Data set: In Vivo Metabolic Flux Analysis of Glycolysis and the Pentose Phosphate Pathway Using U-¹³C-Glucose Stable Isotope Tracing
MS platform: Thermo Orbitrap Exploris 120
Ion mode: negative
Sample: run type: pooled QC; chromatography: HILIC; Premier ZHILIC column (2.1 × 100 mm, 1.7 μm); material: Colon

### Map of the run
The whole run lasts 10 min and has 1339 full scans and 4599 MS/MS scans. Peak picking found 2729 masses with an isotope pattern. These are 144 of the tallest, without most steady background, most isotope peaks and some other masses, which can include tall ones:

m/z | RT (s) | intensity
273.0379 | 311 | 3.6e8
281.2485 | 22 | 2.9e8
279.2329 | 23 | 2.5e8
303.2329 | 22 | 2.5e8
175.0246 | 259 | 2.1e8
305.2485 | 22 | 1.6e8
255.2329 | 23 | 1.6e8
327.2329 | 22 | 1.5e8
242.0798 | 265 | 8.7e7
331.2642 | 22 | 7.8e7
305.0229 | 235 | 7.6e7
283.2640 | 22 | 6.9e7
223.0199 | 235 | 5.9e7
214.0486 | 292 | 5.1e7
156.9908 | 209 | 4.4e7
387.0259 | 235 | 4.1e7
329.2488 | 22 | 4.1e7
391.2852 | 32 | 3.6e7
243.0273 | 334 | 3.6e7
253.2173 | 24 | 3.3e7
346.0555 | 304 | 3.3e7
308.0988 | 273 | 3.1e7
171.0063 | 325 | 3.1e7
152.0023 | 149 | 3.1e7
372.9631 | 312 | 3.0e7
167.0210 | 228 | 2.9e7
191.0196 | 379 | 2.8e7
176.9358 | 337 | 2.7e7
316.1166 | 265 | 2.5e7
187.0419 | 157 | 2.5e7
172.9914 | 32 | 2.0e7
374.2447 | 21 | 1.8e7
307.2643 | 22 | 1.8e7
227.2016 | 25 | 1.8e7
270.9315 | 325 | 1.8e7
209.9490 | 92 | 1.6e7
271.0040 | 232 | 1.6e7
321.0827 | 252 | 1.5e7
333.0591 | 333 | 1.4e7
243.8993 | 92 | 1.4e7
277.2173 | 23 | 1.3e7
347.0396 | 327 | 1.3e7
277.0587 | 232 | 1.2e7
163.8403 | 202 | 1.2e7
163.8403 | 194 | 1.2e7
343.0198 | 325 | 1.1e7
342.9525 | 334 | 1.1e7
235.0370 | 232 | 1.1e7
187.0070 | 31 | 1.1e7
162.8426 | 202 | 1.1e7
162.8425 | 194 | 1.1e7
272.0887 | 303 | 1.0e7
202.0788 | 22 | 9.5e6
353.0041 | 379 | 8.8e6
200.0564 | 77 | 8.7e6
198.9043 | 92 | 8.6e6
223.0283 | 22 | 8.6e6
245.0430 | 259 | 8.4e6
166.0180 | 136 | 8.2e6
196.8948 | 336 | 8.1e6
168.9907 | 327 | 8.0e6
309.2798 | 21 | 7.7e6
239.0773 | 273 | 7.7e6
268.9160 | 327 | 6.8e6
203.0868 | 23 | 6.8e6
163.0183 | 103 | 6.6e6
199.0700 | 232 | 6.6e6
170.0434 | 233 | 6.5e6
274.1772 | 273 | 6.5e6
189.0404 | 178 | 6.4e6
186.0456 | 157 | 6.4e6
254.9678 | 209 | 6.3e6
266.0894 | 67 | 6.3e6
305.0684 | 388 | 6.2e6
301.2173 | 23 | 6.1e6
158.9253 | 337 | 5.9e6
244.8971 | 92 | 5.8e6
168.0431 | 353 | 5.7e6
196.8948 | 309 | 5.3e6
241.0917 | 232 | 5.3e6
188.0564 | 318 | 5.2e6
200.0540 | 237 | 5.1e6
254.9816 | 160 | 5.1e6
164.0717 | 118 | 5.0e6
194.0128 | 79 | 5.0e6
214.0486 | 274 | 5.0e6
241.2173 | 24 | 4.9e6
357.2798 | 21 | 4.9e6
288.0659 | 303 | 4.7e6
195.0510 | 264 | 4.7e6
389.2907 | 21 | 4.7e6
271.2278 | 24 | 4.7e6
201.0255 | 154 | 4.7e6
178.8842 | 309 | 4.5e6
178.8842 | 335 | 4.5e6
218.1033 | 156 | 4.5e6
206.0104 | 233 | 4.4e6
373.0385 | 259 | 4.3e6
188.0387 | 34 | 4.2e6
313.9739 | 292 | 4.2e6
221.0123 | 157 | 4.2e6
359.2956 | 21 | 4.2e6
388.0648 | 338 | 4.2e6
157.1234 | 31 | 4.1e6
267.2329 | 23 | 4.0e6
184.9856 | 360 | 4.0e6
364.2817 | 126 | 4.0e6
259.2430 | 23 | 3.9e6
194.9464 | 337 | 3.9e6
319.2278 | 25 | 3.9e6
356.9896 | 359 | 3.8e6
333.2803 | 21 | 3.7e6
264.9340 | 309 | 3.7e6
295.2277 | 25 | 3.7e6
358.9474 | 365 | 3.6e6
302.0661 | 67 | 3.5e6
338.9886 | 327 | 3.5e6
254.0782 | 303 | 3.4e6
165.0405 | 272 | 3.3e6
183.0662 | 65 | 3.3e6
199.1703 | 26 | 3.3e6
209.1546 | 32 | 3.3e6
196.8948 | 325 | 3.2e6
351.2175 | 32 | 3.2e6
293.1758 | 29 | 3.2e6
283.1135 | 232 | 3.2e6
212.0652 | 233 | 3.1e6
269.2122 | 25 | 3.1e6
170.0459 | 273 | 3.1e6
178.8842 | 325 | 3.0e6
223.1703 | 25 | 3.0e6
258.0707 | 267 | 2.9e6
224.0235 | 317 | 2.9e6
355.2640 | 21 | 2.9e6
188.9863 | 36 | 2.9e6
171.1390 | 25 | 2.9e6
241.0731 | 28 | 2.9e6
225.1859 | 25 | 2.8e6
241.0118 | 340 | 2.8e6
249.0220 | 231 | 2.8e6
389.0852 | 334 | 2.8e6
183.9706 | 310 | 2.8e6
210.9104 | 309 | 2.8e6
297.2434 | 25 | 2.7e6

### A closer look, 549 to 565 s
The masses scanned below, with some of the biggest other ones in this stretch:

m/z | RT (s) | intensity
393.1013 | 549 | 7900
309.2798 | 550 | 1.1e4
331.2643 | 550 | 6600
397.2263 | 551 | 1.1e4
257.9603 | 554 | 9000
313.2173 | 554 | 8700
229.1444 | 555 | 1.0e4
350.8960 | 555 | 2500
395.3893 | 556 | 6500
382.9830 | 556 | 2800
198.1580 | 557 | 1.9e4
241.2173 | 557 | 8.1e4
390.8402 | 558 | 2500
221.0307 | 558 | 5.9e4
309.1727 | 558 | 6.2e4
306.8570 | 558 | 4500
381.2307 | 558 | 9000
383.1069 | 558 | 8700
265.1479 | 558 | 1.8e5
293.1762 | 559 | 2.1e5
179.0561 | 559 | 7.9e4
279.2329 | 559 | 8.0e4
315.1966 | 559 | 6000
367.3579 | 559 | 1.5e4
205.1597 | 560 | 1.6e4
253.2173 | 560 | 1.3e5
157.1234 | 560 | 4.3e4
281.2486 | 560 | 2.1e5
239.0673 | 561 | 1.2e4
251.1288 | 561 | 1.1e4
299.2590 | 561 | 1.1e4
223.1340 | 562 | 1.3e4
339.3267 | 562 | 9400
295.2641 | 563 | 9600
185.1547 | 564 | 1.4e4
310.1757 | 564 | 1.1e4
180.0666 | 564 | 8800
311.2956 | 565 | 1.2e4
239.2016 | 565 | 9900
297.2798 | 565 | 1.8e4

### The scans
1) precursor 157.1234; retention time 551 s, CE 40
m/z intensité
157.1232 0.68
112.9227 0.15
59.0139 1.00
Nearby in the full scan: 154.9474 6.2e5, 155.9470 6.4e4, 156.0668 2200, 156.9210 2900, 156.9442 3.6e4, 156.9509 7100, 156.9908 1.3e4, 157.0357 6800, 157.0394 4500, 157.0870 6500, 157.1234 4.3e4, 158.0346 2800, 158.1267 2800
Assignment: Likely formula C9H18O2 ([M-H]-, ion C9H17O2-).
Possible structures for C9H18O2 [M-H]- (probability):
  3-ethyl-3,4-dimethylpentanoic acid, CCC(C)(CC(=O)O)C(C)C: 0.04
  3,5,5-trimethyl-hexanoic acid, CC(CC(=O)O)CC(C)(C)C: 0.04
  Heptyl acetate, CCCCCCCOC(C)=O: 0.04
  something else: 0.88
Peaks:
  157.1232 precursor
  59.0139 C2H3O2- loss of C7H14

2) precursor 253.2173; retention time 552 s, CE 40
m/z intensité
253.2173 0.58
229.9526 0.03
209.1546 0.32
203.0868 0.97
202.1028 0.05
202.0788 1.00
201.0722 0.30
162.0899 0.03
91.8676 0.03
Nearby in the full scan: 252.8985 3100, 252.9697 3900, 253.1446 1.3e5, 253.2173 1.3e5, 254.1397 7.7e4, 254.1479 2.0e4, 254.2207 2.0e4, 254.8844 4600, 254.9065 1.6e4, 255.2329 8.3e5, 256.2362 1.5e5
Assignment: Likely formula C16H30O2 ([M-H]-, ion C16H29O2-). Much of the strong signal is not assigned to this ion. The spectrum may be mixed.

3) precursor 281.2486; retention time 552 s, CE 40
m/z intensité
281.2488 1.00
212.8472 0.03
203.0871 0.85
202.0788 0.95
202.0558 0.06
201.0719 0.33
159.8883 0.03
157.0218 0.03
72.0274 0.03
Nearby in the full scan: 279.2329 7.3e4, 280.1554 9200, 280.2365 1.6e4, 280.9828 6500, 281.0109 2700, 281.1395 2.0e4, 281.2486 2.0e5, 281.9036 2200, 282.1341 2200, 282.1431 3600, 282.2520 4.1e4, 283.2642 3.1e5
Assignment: The ion is C18H33O2-. Much of the strong signal is not assigned to this ion.

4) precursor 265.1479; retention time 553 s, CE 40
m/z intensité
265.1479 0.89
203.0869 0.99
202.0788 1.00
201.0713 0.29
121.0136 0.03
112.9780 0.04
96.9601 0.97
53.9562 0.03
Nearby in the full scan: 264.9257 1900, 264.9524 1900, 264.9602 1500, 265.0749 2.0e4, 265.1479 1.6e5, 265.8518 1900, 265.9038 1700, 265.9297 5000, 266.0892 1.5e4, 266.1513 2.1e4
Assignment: The ion is C12H25O4S-. Much of the strong signal is not assigned to this ion.

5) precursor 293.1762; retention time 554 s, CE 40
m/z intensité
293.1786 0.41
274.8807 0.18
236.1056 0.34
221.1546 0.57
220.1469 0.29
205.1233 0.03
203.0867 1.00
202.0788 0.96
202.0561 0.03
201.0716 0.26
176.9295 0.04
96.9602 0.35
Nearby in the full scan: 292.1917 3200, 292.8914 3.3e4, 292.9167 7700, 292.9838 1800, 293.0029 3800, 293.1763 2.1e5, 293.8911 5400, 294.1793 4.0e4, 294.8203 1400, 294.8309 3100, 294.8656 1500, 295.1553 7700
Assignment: Tentative composition C17H25O4-. Much of the strong signal is not assigned to this ion.

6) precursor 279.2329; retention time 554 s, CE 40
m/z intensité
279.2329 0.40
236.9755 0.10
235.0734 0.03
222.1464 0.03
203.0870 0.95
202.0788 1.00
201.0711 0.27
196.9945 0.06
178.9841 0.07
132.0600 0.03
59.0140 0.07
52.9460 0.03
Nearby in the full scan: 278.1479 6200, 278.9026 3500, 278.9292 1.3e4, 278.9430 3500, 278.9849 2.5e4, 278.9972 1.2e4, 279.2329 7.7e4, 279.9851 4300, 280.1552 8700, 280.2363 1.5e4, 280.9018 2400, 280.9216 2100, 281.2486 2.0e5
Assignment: Tentative composition C18H31O2-. Much of the strong signal is not assigned to this ion.

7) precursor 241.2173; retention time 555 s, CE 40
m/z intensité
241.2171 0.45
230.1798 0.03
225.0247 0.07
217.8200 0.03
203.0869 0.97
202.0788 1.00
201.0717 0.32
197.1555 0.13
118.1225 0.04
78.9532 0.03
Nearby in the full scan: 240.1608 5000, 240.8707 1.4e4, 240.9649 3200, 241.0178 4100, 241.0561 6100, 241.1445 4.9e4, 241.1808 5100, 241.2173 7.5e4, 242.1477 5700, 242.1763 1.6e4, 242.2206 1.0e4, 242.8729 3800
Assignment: The ion is C15H29O2-. Much of the strong signal is not assigned to this ion. The spectrum may be mixed.

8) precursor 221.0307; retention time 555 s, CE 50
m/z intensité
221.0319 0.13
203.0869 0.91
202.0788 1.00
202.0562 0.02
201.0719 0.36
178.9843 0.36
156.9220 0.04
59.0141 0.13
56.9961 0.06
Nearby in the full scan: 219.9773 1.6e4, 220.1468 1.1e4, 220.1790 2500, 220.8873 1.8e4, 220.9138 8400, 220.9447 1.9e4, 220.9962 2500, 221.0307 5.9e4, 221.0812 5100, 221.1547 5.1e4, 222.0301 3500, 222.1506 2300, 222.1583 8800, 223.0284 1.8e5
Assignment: Losses from the precursor: C3H6 to 178.9843. Small ions: 59.0141 C2H3O2-. The spectrum may be mixed.

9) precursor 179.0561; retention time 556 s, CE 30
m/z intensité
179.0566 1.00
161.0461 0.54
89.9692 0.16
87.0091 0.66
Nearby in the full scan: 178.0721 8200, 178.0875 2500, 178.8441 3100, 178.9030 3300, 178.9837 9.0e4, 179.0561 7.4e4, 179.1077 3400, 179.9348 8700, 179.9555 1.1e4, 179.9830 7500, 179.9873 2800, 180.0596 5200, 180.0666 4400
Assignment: The ion is C6H11O6-.
Peaks:
  179.0566 precursor
  161.0461 C6H9O5- loss of H2O
  87.0091 C3H3O3- loss of C3H8O3

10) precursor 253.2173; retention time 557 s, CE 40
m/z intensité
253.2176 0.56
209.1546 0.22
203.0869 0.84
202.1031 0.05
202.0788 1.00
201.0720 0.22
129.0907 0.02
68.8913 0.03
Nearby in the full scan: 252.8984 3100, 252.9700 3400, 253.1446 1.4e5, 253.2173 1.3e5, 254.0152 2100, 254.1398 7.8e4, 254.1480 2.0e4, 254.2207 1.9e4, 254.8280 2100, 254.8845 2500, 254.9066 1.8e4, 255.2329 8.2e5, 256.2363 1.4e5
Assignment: Likely formula C16H30O2 ([M-H]-, ion C16H29O2-). Much of the strong signal is not assigned to this ion. The spectrum may be mixed.

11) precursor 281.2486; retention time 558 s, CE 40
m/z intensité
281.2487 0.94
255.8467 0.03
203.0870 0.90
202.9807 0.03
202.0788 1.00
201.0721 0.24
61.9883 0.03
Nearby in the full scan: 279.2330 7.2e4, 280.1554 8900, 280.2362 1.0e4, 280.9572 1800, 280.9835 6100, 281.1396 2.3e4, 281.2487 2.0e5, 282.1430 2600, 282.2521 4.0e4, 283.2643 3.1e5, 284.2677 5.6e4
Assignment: The ion is C18H33O2-. Much of the strong signal is not assigned to this ion.

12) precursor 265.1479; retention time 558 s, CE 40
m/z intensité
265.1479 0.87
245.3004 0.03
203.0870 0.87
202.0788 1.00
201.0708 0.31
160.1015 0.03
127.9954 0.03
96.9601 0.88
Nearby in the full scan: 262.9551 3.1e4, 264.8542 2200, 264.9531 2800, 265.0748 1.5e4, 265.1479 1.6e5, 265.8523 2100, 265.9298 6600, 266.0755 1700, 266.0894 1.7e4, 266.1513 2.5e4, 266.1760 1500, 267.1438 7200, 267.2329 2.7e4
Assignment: The ion is C12H25O4S-. Much of the strong signal is not assigned to this ion.

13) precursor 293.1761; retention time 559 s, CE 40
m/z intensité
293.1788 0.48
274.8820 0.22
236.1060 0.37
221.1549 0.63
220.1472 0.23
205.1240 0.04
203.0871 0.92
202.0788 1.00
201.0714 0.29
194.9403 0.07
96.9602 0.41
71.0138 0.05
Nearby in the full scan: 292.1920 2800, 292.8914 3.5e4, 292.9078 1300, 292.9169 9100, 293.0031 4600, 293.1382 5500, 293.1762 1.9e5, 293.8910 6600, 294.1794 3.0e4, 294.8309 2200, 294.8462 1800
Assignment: Tentative composition C17H25O4-. Much of the strong signal is not assigned to this ion.

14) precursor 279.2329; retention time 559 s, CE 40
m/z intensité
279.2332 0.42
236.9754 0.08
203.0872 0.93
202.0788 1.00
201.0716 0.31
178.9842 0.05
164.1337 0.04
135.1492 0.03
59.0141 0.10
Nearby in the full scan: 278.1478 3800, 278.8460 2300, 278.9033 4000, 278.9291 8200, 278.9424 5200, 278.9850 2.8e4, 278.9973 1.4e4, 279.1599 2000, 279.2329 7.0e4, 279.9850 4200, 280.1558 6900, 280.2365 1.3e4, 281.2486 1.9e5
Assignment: Tentative composition C18H31O2-. Much of the strong signal is not assigned to this ion.

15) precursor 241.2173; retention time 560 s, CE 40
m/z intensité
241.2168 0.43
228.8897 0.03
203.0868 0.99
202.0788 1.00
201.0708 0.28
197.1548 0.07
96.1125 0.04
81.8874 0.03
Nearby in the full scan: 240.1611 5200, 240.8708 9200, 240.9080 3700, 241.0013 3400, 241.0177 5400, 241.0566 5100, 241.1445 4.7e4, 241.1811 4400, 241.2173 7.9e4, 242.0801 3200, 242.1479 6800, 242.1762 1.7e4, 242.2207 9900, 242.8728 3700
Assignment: The ion is C15H29O2-. Much of the strong signal is not assigned to this ion. The spectrum may be mixed.

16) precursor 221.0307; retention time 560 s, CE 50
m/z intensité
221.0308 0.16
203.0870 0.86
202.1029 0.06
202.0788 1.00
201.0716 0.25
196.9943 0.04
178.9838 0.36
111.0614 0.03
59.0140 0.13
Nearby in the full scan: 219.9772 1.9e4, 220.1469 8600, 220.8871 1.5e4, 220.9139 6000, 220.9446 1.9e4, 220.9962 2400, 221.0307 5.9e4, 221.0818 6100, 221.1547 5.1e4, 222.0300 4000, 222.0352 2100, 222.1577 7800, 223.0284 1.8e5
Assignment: Losses from the precursor: C3H6 to 178.9838. Small ions: 59.0140 C2H3O2-. The spectrum may be mixed.

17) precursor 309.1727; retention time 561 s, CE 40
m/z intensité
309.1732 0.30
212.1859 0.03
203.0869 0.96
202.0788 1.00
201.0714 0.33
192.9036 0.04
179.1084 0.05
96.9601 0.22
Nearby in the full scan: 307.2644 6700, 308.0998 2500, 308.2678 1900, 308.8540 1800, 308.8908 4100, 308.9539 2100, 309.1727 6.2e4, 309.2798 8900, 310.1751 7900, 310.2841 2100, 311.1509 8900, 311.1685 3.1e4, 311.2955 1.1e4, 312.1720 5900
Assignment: Ranked ion formulas (unconfirmed): C18H21N4O-, score 0.31.

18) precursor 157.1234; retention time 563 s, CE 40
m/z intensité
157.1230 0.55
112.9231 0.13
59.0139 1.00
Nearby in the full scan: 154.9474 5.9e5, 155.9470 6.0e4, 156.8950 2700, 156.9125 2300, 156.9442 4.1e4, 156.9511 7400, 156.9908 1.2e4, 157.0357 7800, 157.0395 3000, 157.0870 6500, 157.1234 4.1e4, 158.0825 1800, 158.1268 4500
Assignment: Likely formula C9H18O2 ([M-H]-, ion C9H17O2-).
Possible structures for C9H18O2 [M-H]- (probability):
  3-ethyl-3,4-dimethylpentanoic acid, CCC(C)(CC(=O)O)C(C)C: 0.04
  3,5,5-trimethyl-hexanoic acid, CC(CC(=O)O)CC(C)(C)C: 0.04
  Heptyl acetate, CCCCCCCOC(C)=O: 0.04
  something else: 0.88
Peaks:
  157.1230 precursor
  59.0139 C2H3O2- loss of C7H14

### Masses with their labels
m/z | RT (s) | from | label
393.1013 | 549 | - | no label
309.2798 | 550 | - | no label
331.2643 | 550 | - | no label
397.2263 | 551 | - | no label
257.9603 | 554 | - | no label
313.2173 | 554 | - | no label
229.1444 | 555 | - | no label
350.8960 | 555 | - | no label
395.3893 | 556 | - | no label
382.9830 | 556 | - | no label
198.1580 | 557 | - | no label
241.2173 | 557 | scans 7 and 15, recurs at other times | probably C15H29O2- (the spectrum may be mixed) (perhaps background, or a peak's tail)
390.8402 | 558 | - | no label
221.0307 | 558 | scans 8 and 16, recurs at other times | no label (perhaps background, or a peak's tail)
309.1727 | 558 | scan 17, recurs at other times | no label (perhaps background, or a peak's tail)
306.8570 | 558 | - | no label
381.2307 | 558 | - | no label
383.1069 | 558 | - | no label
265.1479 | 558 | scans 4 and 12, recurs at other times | probably C12H25O4S- (the spectrum may be mixed) (perhaps background, or a peak's tail)
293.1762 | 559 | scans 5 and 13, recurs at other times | tentatively C17H25O4- (the spectrum may be mixed) (perhaps background, or a peak's tail)
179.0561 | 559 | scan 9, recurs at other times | C6H11O6- (perhaps background, or a peak's tail)
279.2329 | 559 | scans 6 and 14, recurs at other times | tentatively C18H31O2- (the spectrum may be mixed) (perhaps background, or a peak's tail)
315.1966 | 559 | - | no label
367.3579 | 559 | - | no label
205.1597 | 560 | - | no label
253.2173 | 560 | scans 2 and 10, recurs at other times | probably C16H30O2 [M-H]- (the spectrum may be mixed) (perhaps background, or a peak's tail)
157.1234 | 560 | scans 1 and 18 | probably C9H18O2 [M-H]-
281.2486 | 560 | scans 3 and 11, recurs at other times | probably C18H33O2- (the spectrum may be mixed) (perhaps background, or a peak's tail)
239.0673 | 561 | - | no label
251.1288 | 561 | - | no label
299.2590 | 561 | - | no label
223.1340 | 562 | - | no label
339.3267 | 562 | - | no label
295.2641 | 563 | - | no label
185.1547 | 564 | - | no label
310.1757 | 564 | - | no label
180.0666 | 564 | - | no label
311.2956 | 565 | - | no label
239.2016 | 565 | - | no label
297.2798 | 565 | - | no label